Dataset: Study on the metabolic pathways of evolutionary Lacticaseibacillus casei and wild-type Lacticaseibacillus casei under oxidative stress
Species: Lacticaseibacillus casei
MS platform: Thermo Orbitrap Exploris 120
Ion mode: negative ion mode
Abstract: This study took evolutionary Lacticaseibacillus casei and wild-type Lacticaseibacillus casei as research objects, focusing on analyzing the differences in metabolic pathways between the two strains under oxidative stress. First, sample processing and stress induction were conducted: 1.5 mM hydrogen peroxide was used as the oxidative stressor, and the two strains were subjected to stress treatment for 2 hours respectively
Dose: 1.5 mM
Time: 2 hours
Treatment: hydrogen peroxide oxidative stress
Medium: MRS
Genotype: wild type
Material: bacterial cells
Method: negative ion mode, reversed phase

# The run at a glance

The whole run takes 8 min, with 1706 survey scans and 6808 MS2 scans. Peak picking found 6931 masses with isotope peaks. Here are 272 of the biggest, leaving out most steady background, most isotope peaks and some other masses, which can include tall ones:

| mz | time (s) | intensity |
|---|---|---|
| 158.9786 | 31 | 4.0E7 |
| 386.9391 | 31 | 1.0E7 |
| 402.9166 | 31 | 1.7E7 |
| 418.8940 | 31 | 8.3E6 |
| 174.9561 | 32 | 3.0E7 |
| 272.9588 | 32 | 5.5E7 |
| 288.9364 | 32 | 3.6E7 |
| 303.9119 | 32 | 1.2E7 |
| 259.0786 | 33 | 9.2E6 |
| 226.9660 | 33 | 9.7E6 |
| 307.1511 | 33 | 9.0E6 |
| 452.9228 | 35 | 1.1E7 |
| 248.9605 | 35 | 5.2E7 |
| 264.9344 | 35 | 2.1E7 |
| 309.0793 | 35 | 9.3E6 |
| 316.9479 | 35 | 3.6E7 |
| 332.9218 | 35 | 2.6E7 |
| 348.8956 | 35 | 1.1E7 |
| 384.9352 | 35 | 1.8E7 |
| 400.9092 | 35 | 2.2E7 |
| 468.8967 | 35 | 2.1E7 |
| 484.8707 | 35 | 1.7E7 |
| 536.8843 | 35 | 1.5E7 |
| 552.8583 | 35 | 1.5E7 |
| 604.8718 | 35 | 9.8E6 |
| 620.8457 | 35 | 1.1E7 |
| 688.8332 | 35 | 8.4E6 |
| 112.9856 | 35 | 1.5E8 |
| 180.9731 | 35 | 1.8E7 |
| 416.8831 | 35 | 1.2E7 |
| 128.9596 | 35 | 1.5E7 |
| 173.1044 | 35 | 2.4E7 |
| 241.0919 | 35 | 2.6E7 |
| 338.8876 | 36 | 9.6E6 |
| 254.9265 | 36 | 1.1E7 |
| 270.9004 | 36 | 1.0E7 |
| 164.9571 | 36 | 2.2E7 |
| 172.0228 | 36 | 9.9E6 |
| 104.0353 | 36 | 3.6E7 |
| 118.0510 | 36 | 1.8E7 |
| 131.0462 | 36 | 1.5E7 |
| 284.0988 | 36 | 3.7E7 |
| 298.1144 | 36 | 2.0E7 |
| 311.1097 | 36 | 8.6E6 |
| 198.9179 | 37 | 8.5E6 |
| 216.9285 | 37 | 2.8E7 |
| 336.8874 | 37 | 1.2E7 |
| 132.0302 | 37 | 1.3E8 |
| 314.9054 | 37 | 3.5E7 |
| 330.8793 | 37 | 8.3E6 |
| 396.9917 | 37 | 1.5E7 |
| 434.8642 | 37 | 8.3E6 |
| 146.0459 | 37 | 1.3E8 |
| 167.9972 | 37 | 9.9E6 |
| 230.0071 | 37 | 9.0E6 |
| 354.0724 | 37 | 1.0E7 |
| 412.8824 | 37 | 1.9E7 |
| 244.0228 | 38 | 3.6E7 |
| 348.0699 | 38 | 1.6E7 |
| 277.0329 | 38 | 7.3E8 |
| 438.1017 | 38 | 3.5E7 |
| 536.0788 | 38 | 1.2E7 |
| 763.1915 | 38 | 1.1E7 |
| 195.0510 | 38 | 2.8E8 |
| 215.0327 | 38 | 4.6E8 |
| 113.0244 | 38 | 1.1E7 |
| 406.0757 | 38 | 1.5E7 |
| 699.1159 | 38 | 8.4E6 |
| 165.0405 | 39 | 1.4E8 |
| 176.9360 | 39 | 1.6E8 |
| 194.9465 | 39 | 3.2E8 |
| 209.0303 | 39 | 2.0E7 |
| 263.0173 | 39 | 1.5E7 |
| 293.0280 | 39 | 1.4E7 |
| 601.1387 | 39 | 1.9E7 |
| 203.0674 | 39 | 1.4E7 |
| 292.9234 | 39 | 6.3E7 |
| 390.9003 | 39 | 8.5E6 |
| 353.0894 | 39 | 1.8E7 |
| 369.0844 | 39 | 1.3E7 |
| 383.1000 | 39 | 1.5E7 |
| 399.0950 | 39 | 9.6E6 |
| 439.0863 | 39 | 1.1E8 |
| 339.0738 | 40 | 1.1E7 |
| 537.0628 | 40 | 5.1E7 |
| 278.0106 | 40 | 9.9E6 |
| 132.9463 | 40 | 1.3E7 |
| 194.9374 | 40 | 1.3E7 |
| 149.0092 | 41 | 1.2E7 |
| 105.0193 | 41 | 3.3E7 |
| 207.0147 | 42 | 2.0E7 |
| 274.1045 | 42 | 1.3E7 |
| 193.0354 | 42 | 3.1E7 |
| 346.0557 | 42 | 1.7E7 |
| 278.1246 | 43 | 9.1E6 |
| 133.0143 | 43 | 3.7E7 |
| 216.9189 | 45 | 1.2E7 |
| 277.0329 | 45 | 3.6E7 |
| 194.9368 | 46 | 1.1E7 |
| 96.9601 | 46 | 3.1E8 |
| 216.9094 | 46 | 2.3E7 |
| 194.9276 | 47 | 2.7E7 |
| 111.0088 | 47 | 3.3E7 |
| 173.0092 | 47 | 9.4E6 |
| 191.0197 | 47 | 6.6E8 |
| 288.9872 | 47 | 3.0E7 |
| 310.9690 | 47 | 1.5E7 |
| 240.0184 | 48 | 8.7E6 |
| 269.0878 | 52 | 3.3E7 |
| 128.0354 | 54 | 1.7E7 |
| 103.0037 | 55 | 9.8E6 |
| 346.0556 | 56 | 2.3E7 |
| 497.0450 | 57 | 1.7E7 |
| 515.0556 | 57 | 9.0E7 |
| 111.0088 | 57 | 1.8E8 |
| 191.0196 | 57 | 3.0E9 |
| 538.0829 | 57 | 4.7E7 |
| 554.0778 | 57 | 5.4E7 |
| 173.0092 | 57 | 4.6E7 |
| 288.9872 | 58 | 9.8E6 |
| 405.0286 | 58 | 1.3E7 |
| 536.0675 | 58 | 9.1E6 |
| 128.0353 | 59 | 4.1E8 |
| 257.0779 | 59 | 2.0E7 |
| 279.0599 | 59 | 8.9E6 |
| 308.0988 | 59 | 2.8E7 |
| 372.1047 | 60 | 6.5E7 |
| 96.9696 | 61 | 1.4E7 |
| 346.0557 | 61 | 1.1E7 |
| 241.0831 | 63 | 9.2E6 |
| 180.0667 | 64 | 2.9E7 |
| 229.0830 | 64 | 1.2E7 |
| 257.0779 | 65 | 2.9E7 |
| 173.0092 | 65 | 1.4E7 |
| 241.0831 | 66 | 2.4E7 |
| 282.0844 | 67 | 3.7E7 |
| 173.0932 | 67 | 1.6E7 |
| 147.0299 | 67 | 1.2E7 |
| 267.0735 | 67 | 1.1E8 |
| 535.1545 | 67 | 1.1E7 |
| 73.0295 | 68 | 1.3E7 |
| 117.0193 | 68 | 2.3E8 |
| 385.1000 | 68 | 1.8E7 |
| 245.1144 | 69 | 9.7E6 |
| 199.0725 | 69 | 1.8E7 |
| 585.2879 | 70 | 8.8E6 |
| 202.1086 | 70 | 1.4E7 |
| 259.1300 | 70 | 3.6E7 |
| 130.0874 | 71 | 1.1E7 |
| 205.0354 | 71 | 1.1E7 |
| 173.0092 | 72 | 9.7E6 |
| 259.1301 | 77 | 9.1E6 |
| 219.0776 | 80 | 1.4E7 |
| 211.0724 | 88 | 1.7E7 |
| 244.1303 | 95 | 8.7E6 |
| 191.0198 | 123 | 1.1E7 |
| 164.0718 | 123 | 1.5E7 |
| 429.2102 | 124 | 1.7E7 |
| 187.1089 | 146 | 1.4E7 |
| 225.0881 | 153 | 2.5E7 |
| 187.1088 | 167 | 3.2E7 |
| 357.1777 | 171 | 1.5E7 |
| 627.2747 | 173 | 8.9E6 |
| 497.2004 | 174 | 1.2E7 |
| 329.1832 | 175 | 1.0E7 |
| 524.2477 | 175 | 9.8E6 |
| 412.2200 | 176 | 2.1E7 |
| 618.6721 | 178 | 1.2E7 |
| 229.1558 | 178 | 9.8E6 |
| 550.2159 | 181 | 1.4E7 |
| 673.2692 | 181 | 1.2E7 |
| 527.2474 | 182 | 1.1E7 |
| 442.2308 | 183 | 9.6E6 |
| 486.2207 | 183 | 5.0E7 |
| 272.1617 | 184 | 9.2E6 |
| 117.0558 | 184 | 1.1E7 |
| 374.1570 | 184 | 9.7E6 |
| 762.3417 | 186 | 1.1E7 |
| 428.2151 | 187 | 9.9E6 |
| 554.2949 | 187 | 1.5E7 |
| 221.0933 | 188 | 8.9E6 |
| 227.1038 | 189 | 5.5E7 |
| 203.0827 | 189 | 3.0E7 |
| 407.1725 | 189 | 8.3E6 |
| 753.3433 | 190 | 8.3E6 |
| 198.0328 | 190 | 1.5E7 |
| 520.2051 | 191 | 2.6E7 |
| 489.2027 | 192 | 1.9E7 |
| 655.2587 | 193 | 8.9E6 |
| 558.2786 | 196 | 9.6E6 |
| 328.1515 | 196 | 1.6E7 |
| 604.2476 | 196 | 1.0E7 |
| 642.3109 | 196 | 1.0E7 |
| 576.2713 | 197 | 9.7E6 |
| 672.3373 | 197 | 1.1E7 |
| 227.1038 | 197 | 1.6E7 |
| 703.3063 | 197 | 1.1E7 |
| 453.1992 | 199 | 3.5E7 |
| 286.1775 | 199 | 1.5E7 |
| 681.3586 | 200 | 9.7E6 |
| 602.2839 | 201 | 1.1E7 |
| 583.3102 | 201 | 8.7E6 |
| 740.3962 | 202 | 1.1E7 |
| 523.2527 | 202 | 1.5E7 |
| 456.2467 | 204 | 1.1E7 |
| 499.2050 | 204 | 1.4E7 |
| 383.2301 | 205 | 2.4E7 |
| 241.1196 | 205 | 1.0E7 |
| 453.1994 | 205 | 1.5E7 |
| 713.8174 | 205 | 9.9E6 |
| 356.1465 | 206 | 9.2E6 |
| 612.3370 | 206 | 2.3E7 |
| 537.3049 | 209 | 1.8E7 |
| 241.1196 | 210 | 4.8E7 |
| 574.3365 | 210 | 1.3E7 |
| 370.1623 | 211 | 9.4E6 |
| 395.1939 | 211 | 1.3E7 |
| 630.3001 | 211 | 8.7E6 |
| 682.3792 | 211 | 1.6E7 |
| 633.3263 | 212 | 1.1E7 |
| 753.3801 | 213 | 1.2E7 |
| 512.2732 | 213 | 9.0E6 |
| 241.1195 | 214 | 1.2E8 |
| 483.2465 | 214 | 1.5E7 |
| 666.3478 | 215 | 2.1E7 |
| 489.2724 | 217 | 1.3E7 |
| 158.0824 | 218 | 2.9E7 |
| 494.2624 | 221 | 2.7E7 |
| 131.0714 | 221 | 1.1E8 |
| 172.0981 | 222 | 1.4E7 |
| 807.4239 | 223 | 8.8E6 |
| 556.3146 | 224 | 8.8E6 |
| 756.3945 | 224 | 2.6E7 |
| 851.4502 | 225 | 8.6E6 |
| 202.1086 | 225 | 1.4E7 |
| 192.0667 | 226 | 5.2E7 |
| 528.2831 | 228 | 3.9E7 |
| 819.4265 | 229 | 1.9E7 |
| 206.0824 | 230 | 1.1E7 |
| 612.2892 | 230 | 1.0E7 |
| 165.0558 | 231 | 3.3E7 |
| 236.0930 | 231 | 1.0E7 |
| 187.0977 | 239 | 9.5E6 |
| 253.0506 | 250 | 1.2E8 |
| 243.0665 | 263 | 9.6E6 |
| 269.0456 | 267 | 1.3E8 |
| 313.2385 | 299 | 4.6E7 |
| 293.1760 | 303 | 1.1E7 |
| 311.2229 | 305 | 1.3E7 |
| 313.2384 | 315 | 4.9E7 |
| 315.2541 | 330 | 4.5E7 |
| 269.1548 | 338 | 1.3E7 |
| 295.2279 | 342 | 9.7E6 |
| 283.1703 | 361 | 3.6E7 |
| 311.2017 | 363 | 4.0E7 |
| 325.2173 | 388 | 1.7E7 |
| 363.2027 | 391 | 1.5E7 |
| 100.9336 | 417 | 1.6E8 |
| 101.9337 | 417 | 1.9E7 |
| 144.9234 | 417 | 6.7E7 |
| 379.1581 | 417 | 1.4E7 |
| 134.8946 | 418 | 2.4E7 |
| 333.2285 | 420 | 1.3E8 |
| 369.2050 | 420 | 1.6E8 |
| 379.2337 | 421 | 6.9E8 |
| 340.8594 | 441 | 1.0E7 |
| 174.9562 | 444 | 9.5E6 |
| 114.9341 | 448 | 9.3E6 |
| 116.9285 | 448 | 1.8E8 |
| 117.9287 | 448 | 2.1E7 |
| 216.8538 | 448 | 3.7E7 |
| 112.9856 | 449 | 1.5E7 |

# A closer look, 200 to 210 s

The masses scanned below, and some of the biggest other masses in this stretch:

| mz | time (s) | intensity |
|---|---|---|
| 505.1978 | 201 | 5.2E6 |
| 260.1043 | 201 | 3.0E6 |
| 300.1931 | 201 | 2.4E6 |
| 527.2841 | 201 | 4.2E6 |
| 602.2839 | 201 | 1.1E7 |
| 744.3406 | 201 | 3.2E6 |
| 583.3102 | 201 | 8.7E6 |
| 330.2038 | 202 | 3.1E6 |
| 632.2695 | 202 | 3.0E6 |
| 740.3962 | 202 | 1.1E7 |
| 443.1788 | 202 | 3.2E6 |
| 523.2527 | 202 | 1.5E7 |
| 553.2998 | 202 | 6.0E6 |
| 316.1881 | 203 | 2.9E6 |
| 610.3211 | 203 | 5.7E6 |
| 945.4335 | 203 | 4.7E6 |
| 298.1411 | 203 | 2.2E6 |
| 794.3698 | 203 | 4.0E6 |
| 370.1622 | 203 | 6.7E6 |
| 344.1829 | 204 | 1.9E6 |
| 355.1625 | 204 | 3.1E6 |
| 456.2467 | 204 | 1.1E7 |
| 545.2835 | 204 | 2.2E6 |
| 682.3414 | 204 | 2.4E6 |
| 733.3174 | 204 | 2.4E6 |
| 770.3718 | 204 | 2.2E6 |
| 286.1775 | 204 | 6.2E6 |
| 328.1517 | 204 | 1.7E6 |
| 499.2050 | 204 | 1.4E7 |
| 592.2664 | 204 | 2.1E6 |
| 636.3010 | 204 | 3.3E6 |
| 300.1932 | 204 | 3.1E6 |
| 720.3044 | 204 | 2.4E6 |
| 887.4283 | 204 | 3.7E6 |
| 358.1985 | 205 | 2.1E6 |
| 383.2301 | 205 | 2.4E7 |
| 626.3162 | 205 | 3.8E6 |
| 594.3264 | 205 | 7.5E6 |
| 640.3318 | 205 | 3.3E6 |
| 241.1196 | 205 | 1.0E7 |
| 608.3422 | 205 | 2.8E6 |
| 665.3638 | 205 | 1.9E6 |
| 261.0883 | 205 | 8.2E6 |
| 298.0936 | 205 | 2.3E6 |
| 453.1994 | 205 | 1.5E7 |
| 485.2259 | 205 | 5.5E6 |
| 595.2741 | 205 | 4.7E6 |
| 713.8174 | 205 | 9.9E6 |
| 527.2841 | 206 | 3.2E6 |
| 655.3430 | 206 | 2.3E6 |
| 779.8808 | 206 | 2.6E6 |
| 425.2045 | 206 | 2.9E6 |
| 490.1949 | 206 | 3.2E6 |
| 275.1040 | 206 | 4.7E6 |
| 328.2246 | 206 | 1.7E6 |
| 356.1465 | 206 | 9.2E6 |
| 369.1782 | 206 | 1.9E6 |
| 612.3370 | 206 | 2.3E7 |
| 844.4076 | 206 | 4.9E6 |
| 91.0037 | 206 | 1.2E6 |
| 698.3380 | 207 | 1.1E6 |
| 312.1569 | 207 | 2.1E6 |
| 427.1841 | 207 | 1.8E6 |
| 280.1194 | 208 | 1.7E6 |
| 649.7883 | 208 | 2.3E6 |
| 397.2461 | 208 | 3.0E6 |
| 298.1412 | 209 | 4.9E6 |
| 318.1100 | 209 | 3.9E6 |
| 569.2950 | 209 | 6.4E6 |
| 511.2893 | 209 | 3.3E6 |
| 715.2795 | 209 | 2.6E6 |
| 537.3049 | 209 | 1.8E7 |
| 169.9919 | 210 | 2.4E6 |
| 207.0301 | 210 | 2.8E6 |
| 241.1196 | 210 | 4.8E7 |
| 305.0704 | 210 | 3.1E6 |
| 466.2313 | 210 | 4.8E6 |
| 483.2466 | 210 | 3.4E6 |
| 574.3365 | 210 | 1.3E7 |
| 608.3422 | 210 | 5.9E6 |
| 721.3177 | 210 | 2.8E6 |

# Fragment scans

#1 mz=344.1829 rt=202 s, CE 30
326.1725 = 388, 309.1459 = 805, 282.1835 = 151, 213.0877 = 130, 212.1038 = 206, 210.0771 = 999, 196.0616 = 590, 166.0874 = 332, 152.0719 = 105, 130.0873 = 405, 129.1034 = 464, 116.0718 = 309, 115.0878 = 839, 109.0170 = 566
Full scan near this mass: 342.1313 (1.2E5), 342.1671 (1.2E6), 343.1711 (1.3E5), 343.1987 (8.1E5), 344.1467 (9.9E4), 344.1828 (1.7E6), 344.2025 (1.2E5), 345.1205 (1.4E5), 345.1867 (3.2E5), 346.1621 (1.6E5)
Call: Assigned product ions: 210.0771 C10H12NO4-, 115.0878 C5H11N2O-. Ion C15H26N3O6-, likely [M-H]- of C15H27N3O6; structure open. Confidence 1.00. Likely class: Polypeptides.

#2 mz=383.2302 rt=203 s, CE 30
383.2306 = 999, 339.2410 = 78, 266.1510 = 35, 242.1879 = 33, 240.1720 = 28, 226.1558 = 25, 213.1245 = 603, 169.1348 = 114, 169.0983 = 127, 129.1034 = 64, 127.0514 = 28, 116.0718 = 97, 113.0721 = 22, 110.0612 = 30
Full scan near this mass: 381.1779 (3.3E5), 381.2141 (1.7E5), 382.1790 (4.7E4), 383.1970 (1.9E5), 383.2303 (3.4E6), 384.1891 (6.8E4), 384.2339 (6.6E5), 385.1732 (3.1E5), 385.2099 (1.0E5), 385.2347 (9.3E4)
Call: Peaks explained: 213.1245 C10H17N2O3-, 169.1348 C9H17N2O-, 169.0983 C8H13N2O2-, 116.0718 C5H10NO2-. Ion formula C18H31N4O5-; adduct and structure open. Confidence 1.00. Likely class: Polypeptides.

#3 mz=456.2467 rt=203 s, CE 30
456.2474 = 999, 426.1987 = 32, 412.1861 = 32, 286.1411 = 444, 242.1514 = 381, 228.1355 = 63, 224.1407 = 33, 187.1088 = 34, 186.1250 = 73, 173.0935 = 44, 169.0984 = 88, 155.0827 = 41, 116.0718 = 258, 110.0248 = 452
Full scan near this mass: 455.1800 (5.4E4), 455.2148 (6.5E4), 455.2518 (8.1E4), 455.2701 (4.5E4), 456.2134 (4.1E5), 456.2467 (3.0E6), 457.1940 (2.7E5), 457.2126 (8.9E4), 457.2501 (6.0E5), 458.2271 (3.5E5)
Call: Assigned ions: 286.1411 C12H20N3O5-, 242.1514 C11H20N3O3-, 116.0718 C5H10NO2-, 110.0248 C5H4NO2-. Ion C20H34N5O7-, likely [M-H]- of C20H35N5O7; structure open. Confidence 0.99. Likely class: Carboxylic acids and derivatives.

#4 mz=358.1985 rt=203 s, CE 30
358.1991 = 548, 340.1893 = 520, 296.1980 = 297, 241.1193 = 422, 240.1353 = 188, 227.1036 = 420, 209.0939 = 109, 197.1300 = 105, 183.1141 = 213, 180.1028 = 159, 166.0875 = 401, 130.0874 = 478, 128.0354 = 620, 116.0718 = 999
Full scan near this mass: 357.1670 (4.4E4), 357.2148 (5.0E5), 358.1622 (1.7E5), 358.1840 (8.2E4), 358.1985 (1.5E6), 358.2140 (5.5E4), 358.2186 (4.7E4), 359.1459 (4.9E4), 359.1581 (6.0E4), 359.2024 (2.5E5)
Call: Ion C16H28N3O6-, likely [M-H]- of C16H29N3O6; structure open. Confidence 1.00.

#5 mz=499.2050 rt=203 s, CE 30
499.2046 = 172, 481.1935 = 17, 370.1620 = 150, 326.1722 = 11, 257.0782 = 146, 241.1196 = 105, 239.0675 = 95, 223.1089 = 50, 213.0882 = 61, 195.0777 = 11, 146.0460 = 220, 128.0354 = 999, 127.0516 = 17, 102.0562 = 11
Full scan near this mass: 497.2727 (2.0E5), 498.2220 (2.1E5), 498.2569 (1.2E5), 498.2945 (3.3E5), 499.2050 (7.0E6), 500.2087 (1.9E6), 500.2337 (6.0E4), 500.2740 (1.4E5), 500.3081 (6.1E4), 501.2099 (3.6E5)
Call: Assigned ions: 370.1620 C16H24N3O7-, 257.0782 C10H13N2O6-, 241.1196 C11H17N2O4-, 239.0675 C10H11N2O5-, 146.0460 C5H8NO4-, 128.0354 C5H6NO3-. Ion C21H31N4O10-, likely [M-H]- of C21H32N4O10; structure open. Confidence 0.90.
Candidates for C21H32N4O10 [M-H]-, with the chance of each: 0.09 CCC(C)C(NC(=O)C1CCC(=O)N1)C(=O)NC(CCC(=O)O)C(=O)NC(CCC(=O)O)C(=O)O (in silico) | 0.08 CC(C)CC(NC(=O)C1CCC(=O)N1)C(=O)NC(CCC(=O)O)C(=O)NC(CCC(=O)O)C(=O)O (in silico) | 0.83 not listed

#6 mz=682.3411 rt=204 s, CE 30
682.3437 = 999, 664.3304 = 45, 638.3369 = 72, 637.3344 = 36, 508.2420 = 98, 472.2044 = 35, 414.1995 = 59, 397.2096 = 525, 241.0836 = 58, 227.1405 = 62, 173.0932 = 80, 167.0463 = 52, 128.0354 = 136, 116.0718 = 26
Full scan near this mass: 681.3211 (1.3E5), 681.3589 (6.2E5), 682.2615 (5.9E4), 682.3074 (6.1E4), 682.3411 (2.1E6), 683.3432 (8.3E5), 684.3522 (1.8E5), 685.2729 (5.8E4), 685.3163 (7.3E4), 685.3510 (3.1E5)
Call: Fragment formulas: 664.3304 C31H45ClF2N9O3-, 638.3369 C29H46ClFN9O4-, 508.2420 C24H33ClF2N7O-, 173.0932 C7H13N2O3-, 128.0354 C5H6NO3-, 116.0718 C5H10NO2-. Ion C31H47ClF2N9O4-; neutral C31H48ClF2N9O4, RDBE 11; structure open.

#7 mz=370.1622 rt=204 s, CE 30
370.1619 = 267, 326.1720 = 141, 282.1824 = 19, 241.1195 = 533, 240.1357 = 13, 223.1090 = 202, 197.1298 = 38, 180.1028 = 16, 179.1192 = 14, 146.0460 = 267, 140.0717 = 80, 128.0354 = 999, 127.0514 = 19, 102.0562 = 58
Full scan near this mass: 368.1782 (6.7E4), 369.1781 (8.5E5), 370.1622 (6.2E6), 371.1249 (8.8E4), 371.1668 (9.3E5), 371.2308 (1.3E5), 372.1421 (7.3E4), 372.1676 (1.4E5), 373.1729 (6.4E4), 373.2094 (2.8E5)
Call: Comes out with scan 5, which has this ion among its fragments, so it may be a piece formed before the scan. From this scan alone: Peaks explained: 326.1720 C15H24N3O5-, 241.1195 C11H17N2O4-, 223.1090 C11H15N2O3-, 146.0460 C5H8NO4-, 140.0717 C7H10NO2-, 128.0354 C5H6NO3-. Ion formula C16H24N3O7-; adduct and structure open. Confidence 1.00. Likely class: Polypeptides.

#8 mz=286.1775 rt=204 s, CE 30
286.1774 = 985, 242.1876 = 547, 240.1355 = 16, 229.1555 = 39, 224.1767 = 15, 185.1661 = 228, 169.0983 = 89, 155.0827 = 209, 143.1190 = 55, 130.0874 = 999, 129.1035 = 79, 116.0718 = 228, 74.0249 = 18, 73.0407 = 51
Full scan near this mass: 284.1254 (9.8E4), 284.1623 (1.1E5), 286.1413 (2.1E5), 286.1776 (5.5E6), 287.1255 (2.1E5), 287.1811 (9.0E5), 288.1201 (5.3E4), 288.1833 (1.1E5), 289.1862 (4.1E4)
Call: Assigned ions: 242.1876 C12H24N3O2-, 130.0874 C6H12NO2-. Ion formula C13H24N3O4-; adduct and structure open. Possibly formed in the source. Confidence 1.00.

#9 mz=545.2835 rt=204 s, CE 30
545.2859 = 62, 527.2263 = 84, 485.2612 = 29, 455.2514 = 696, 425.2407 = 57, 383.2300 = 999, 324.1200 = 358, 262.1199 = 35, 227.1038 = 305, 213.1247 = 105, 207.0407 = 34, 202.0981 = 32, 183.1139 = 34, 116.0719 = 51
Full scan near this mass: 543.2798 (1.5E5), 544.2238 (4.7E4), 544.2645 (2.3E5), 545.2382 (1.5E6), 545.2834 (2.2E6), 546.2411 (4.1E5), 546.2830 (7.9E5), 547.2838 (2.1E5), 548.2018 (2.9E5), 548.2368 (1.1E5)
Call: Ion C24H41N4O10-, likely [M-H]- of C24H42N4O10; structure open. Confidence 0.94.

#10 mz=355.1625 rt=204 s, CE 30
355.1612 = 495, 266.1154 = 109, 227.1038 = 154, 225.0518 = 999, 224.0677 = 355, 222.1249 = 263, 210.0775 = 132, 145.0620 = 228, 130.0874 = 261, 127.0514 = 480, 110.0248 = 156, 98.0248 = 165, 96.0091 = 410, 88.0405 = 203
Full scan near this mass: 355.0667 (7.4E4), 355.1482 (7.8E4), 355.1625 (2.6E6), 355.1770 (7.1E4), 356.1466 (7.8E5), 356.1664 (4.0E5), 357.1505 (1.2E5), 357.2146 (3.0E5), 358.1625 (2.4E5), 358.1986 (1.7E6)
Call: Ion formula C15H23N4O6-; adduct and structure open. This scan alone may not settle the call. Confidence 0.98.

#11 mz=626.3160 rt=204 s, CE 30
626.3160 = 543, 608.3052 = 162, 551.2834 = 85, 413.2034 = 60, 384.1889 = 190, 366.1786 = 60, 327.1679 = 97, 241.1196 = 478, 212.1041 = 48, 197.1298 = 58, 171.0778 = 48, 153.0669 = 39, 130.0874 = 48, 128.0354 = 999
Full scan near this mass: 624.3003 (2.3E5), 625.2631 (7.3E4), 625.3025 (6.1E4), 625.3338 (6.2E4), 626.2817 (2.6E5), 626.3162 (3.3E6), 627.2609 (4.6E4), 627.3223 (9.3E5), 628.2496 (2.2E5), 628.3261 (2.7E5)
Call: Fragments: 384.1889 C16H26N5O6-, 241.1196 C11H17N2O4-, 128.0354 C5H6NO3-. Ion C27H44N7O10-, likely [M-H]- of C27H45N7O10; structure open. Confidence 0.99.

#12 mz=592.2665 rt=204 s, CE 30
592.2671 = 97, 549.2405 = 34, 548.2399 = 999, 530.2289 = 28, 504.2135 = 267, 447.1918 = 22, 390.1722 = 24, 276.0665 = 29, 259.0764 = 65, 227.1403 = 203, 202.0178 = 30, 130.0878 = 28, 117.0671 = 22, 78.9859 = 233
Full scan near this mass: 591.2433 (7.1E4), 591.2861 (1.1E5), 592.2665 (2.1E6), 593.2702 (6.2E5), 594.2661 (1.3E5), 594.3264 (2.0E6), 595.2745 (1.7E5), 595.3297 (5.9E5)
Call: Assigned ions: 548.2399 C22H38N5O9S-, 504.2135 C20H34N5O8S-. Ion C24H42N5O10S-, likely [M-H]- of C24H43N5O10S; structure open. Confidence 0.99. Likely class: Polypeptides.

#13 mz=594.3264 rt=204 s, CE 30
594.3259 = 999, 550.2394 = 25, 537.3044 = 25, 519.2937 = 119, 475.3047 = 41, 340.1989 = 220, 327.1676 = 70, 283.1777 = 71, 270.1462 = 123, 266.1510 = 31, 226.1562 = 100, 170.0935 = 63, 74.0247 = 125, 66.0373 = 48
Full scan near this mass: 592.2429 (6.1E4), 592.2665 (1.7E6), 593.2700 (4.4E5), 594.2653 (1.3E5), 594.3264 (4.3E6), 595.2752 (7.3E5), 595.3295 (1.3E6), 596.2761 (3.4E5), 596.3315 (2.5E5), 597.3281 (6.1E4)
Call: Fragment formulas: 519.2937 C25H39N6O6-, 340.1989 C15H26N5O4-, 283.1777 C13H23N4O3-, 270.1462 C12H20N3O4-, 226.1562 C11H20N3O2-, 74.0247 C2H4NO2-. Ion C27H44N7O8-, likely [M-H]- of C27H45N7O8; structure open. Confidence 0.94. Likely class: Polypeptides.

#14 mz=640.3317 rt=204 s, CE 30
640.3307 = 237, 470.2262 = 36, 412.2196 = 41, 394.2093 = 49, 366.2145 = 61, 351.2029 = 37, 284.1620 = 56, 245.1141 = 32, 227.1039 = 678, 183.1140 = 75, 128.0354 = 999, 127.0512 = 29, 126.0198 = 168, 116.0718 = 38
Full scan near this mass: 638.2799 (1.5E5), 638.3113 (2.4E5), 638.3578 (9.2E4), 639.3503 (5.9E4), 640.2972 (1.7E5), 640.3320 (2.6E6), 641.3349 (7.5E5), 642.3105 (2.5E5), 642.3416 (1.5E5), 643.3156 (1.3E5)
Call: Elutes with scan 13, and together they fit one molecule, C27H45N7O8, as [M-H]- there and [M+HCOO]- here. That would make the ion C28H46N7O10-.

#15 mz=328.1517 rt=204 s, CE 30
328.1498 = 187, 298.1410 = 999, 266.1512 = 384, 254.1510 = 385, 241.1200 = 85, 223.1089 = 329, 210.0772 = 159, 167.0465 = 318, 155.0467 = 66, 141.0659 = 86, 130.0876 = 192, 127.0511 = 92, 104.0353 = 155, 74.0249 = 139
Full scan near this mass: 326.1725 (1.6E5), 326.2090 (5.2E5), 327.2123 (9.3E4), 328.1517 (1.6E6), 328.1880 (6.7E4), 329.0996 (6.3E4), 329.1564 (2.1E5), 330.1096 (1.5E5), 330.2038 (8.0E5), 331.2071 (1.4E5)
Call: Assigned product ions: 298.1410 C13H20N3O5-, 254.1510 C12H20N3O3-. Ion C14H22N3O6-, likely [M-H]- of C14H23N3O6; structure open. Confidence 0.97.

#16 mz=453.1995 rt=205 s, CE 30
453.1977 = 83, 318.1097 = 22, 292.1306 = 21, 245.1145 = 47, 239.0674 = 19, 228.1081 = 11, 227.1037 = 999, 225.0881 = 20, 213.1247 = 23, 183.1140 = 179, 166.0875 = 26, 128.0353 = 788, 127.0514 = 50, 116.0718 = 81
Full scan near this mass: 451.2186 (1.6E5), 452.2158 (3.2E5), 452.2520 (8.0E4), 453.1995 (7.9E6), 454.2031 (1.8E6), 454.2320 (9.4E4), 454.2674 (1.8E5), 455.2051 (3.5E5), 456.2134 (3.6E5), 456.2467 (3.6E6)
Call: Peaks explained: 227.1037 C10H15N2O4-, 128.0353 C5H6NO3-. Ion C20H29N4O8-, likely [M-H]- of C20H30N4O8; structure open. Confidence 1.00. Likely class: Polypeptides.
Candidates for C20H30N4O8 [M-H]-, with the chance of each: 0.16 CC(C)C(NC(=O)C(CCC(=O)O)NC(=O)C1CCCN1C(=O)C1CCC(=O)N1)C(=O)O (in silico) | 0.84 not listed

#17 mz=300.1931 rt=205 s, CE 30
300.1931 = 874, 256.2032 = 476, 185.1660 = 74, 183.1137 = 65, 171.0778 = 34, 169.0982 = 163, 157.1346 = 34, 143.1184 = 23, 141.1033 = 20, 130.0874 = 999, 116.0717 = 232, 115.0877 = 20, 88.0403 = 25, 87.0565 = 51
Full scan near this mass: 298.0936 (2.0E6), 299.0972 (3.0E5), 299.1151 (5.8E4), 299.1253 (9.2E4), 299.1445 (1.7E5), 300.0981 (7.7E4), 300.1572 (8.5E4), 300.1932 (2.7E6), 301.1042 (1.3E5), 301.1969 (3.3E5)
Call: Assigned product ions: 256.2032 C13H26N3O2-, 130.0874 C6H12NO2-. Ion formula C14H26N3O4-; adduct and structure open. Possibly formed in the source. Confidence 1.00.

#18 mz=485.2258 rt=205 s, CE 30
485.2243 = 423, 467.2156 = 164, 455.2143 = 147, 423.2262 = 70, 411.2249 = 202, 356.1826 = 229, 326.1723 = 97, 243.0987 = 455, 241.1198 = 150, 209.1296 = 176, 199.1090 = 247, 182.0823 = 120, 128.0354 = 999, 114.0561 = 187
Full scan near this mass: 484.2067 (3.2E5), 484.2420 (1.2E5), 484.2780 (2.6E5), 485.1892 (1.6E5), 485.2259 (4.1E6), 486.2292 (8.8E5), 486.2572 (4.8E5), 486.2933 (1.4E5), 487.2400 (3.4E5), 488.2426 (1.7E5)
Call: Assigned ions: 243.0987 C10H15N2O5-, 199.1090 C9H15N2O3-, 128.0354 C5H6NO3-. Ion C21H33N4O9-, likely [M-H]- of C21H34N4O9; structure open. Confidence 1.00. Likely class: Polypeptides.

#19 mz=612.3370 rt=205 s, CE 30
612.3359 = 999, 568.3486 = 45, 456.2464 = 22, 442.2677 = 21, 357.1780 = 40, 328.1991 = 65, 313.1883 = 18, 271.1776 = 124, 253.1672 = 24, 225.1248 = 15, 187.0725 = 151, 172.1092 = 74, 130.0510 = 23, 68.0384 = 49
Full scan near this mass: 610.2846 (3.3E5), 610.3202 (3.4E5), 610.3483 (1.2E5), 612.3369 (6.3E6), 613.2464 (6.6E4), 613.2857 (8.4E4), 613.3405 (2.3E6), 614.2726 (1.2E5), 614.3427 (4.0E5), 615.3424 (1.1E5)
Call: Fragments: 271.1776 C12H23N4O3-, 187.0725 C7H11N2O4-. Ion C27H46N7O9-, likely [M-H]- of C27H47N7O9; structure open. Confidence 0.97.

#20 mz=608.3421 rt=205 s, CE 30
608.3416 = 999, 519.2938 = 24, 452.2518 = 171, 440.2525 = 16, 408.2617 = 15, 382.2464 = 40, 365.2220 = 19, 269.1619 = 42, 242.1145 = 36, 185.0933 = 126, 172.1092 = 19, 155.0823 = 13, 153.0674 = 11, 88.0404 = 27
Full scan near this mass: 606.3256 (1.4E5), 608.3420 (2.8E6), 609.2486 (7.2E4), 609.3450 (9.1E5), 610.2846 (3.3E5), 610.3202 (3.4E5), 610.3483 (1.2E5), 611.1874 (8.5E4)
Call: Peaks explained: 452.2518 C21H34N5O6-, 382.2464 C18H32N5O4-, 269.1619 C12H21N4O3-, 242.1145 C10H16N3O4-, 185.0933 C8H13N2O3-, 88.0404 C3H6NO2-. Ion C28H46N7O8-, likely [M-H]- of C28H47N7O8; structure open. Confidence 0.87. Likely class: Polypeptides.

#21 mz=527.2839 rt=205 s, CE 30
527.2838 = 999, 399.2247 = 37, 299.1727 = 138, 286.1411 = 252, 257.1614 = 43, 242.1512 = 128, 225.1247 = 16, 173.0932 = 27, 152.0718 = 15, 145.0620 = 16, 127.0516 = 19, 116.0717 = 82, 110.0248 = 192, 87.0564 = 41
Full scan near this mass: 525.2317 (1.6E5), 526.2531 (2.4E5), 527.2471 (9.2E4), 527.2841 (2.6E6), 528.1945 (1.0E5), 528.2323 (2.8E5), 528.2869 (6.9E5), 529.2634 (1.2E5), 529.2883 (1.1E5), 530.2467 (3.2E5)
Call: Ion C23H39N6O8-, likely [M-H]- of C23H40N6O8; structure open. Confidence 0.96. Likely class: Polypeptides.

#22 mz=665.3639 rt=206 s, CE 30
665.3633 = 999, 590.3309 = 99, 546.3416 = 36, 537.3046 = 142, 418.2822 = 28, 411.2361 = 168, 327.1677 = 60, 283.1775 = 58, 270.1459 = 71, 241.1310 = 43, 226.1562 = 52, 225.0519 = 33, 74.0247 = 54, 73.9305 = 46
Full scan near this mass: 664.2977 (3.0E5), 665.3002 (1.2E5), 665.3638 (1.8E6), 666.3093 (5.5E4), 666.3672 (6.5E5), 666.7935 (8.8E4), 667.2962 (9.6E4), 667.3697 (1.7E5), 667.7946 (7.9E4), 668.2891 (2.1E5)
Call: Assigned ions: 590.3309 C28H44N7O7-, 537.3046 C25H41N6O7-, 411.2361 C18H31N6O5-, 270.1459 C12H20N3O4-. Ion C30H49N8O9-, likely [M-H]- of C30H50N8O9; structure open. Confidence 0.93. Likely class: Polypeptides.

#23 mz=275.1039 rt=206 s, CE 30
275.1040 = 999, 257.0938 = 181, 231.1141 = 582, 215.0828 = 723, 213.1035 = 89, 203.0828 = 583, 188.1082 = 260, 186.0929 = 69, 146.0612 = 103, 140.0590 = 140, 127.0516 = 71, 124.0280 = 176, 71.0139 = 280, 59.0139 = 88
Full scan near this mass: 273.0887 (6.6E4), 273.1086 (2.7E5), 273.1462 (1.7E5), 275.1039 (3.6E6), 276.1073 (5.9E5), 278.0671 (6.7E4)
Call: Peaks explained: 231.1141 C13H15N2O2-, 215.0828 C12H11N2O2-, 203.0828 C11H11N2O2-. Ion formula C14H15N2O4-; adduct and structure open. Confidence 1.00. Likely class: Carboxylic acids and derivatives.

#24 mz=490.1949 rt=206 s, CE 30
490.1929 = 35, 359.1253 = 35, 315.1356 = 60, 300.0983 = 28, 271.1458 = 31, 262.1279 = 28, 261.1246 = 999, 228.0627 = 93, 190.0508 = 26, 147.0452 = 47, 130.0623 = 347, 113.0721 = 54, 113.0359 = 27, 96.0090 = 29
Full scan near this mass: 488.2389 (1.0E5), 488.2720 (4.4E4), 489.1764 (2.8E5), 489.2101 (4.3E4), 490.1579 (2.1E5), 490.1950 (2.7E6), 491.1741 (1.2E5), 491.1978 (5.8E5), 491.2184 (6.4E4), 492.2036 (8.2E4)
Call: Ion C22H28N5O8-, likely [M-H]- of C22H29N5O8; structure open. Confidence 0.99. Likely class: Polypeptides.
Candidates for C22H29N5O8 [M-H]-, with the chance of each: 0.17 NC(=O)CC(N)C(=O)NC(CC(=O)O)C(=O)N1CCCC1C(=O)NC(Cc1ccccc1)C(=O)O (in silico) | 0.83 not listed

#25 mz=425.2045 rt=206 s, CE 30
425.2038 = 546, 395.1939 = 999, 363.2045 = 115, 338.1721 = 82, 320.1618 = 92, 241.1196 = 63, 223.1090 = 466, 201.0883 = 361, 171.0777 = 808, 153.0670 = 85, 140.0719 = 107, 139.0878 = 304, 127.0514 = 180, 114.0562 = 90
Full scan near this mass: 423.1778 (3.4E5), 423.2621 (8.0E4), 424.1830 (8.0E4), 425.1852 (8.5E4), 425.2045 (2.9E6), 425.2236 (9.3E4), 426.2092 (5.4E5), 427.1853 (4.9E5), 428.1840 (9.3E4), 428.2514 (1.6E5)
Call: Assigned ions: 395.1939 C18H27N4O6-, 171.0777 C7H11N2O3-. Ion formula C19H29N4O7-; adduct and structure open. Confidence 1.00. Likely class: Polypeptides.

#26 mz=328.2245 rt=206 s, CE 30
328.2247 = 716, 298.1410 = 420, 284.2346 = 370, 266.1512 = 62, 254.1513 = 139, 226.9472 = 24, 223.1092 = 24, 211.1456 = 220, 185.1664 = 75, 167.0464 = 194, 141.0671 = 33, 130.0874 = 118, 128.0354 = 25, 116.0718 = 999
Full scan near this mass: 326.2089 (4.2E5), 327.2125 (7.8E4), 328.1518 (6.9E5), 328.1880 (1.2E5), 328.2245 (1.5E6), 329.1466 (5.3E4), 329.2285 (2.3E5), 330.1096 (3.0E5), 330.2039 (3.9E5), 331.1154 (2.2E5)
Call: Assigned product ions: 284.2346 C15H30N3O2-, 116.0718 C5H10NO2-. Ion formula C16H30N3O4-; adduct and structure open. Confidence 0.99.

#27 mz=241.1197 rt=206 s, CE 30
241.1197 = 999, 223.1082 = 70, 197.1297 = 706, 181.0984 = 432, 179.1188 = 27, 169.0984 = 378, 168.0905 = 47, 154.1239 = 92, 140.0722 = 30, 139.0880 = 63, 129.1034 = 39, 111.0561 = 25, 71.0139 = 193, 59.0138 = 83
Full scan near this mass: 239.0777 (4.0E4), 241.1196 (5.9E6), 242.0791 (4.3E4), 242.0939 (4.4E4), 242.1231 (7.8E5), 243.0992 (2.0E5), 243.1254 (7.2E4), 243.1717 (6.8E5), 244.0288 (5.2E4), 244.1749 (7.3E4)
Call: Elutes with scan 5, whose fragments include this mass, so it may be a piece broken off in the ion source. Without that clue: Ion formula C11H17N2O4-; adduct and structure open. Possibly formed in the source. Confidence 1.00.

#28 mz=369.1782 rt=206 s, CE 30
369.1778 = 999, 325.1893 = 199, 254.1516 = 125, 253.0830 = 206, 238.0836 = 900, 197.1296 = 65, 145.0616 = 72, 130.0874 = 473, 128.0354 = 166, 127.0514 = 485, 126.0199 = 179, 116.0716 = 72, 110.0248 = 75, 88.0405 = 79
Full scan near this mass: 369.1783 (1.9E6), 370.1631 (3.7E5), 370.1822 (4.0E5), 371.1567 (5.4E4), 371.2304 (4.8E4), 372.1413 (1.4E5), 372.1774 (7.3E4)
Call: Assigned product ions: 253.0830 C11H13N2O5-, 238.0836 C10H12N3O4-, 130.0874 C6H12NO2-, 128.0354 C5H6NO3-, 127.0514 C5H7N2O2-, 126.0199 C5H4NO3-. Ion formula C16H25N4O6-; adduct and structure open. Possibly formed in the source. Confidence 0.99.

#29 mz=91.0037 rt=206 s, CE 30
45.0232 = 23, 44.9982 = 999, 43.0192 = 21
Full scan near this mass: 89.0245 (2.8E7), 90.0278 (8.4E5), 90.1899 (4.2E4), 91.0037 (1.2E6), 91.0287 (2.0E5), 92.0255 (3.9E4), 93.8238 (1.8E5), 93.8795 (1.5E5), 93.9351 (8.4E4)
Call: Ion formula C2H3O4-; adduct and structure open. This scan alone may not settle the call. Confidence 0.95.

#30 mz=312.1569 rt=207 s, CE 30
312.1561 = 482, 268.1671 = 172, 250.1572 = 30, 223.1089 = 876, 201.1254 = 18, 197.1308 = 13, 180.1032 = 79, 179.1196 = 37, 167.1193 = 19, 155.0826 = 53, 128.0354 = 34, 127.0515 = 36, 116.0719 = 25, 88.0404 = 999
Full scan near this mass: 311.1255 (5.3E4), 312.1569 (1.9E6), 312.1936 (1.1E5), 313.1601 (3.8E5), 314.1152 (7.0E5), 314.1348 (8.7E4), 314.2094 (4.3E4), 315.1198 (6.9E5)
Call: Assigned ions: 268.1671 C13H22N3O3-, 223.1089 C11H15N2O3-, 180.1032 C10H14NO2-, 155.0826 C7H11N2O2-, 88.0404 C3H6NO2-. Ion formula C14H22N3O5-; adduct and structure open. Possibly formed in the source. Confidence 0.99.

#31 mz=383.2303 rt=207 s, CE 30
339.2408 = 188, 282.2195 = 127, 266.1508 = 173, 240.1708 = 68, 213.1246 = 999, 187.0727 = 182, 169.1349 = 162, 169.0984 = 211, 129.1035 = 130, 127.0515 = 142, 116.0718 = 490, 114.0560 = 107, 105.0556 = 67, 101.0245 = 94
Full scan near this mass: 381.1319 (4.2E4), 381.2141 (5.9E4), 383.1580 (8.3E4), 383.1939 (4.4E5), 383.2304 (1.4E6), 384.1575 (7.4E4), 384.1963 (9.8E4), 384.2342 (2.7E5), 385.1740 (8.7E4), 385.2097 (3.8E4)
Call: Candidate ion formulas, none certain: C18H31N4O5-, score 0.82. Top candidate: [M-H]- of C18H32N4O5. Assuming C18H31N4O5-: assigned ions: 339.2408 C17H31N4O3-, 213.1246 C10H17N2O3-, 169.0984 C8H13N2O2-, 116.0718 C5H10NO2-. Neutral losses: CO2 to 339.2408.

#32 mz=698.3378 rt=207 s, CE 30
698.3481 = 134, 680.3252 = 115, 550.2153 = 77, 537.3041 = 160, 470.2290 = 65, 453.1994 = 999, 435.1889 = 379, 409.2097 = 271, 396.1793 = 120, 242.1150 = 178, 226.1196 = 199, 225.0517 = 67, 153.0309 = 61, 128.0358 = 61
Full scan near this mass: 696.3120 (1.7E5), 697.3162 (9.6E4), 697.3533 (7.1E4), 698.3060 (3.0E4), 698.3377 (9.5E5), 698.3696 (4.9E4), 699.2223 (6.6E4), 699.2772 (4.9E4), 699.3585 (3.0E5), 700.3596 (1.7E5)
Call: Candidate ion formulas, none certain: C30H48N7O12-, score 0.09. Fragments with one fitting formula: 153.0309 C6H5N2O3-, 128.0358 C5H6NO3-.

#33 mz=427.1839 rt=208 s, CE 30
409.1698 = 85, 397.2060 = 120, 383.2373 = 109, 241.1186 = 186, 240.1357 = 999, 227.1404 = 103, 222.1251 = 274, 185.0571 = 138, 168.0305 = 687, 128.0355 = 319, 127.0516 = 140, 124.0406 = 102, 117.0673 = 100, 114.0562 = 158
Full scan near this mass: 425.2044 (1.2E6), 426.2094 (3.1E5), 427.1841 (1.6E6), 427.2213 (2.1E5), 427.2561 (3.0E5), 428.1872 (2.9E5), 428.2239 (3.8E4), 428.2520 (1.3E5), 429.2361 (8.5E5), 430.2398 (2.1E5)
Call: Fragments: 240.1357 C11H18N3O3-, 168.0305 C7H6NO4-, 128.0355 C5H6NO3-. Ion C18H27N4O8-, likely [M-H]- of C18H28N4O8; structure open. Confidence 0.90. Likely class: Polypeptides.

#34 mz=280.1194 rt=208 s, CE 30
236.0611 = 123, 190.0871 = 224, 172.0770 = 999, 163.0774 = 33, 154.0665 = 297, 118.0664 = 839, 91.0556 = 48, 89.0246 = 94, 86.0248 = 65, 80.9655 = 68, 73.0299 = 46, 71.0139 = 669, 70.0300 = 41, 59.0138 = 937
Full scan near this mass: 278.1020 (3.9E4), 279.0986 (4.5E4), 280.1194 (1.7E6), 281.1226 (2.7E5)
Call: Assigned ions: 172.0770 C11H10NO-, 118.0664 C8H8N-, 59.0138 C2H3O2-. Ion C14H18NO5-, likely [M-H]- of C14H19NO5; structure open. Confidence 0.87.

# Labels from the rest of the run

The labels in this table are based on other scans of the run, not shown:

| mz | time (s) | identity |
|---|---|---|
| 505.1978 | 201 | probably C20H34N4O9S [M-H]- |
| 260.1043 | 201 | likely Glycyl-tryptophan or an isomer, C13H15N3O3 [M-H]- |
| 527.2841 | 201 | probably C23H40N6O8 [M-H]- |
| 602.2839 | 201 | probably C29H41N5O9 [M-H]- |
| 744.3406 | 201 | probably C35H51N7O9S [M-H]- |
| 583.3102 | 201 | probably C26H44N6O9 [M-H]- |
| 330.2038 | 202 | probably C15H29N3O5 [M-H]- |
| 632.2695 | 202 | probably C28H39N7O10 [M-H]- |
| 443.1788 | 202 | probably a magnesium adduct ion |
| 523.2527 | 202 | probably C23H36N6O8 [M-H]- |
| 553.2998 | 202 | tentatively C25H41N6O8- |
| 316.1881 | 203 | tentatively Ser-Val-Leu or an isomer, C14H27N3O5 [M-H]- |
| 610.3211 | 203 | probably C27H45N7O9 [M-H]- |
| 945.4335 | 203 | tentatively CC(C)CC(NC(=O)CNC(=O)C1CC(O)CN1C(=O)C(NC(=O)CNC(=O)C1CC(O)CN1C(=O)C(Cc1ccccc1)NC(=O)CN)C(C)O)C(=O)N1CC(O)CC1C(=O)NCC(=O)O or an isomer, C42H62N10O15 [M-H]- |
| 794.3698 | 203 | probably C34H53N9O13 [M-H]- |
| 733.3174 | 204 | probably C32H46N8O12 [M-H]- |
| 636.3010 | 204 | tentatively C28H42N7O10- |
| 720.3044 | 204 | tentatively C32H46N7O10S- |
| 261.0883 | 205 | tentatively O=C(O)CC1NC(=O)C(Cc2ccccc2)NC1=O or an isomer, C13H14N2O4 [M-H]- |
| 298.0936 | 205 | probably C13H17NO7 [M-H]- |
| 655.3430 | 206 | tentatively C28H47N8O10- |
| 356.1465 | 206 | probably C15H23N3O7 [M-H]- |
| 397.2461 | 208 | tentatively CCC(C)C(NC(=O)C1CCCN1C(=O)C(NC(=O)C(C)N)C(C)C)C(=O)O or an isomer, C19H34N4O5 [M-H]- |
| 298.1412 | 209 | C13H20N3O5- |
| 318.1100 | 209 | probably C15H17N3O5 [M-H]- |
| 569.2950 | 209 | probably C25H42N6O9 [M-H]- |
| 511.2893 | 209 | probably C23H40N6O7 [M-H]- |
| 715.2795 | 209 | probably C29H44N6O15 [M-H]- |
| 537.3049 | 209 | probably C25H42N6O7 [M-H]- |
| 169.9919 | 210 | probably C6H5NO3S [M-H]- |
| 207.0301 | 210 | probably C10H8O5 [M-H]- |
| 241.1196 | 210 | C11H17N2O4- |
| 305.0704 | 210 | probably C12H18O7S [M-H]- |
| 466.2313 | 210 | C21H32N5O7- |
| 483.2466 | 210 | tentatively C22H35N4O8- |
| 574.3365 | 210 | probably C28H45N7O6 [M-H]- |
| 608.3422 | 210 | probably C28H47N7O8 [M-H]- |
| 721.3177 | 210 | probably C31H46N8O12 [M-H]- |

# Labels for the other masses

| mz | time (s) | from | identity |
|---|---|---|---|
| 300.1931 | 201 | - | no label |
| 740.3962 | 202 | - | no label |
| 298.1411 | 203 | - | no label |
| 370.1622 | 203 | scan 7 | C16H24N3O7- |
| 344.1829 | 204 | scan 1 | probably C15H27N3O6 [M-H]- |
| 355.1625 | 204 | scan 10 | probably C15H23N4O6- |
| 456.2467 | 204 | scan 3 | probably C20H35N5O7 [M-H]- |
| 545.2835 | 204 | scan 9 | probably C24H42N4O10 [M-H]- |
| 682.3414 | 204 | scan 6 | C31H47ClF2N9O4- |
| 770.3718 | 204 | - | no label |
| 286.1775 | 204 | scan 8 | C13H24N3O4- |
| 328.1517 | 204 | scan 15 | probably C14H23N3O6 [M-H]- |
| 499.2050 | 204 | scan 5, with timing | probably [M+HCOO]- of the molecule that gives 453.1994 (C20H30N4O8) |
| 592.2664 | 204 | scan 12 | probably C24H43N5O10S [M-H]- |
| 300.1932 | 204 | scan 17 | C14H26N3O4- |
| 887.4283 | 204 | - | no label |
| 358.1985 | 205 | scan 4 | probably C16H29N3O6 [M-H]- |
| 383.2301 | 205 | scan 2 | C18H31N4O5- |
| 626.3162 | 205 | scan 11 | probably C27H45N7O10 [M-H]- |
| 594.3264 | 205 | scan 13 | probably C27H45N7O8 [M-H]- |
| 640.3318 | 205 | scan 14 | C28H46N7O10- |
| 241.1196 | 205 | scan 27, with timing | C11H17N2O4-, probably an in-source fragment of the molecule that gives 485.2259 (C21H34N4O9) |
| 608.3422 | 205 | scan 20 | probably C28H47N7O8 [M-H]- |
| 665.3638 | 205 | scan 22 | probably C30H50N8O9 [M-H]- |
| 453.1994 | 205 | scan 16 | probably C20H30N4O8 [M-H]- |
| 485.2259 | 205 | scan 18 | probably C21H34N4O9 [M-H]- |
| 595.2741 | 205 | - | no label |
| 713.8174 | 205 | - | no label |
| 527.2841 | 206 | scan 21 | probably C23H40N6O8 [M-H]- |
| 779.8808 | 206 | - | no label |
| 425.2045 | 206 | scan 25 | C19H29N4O7- |
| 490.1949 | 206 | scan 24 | probably C22H29N5O8 [M-H]- |
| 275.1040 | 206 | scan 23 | C14H15N2O4- |
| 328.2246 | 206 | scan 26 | C16H30N3O4- |
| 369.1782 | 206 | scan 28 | C16H25N4O6- |
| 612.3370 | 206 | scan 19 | probably C27H47N7O9 [M-H]- |
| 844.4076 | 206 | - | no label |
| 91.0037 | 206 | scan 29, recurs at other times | probably C2H3O4- (perhaps background, or a peak's tail) |
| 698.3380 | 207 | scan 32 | no label |
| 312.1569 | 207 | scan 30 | C14H22N3O5- |
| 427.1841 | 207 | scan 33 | probably C18H28N4O8 [M-H]- |
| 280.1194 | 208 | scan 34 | probably C14H19NO5 [M-H]- |
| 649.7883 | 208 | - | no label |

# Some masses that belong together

- At 205 s, 2 masses probably come from one molecule, C20H30N4O8: 453.1994 [M-H]- and 499.2050 [M+HCOO]-.
- At 205 s, 2 masses probably come from one molecule, C21H34N4O9: 485.2259 [M-H]- and 241.1196 fragment.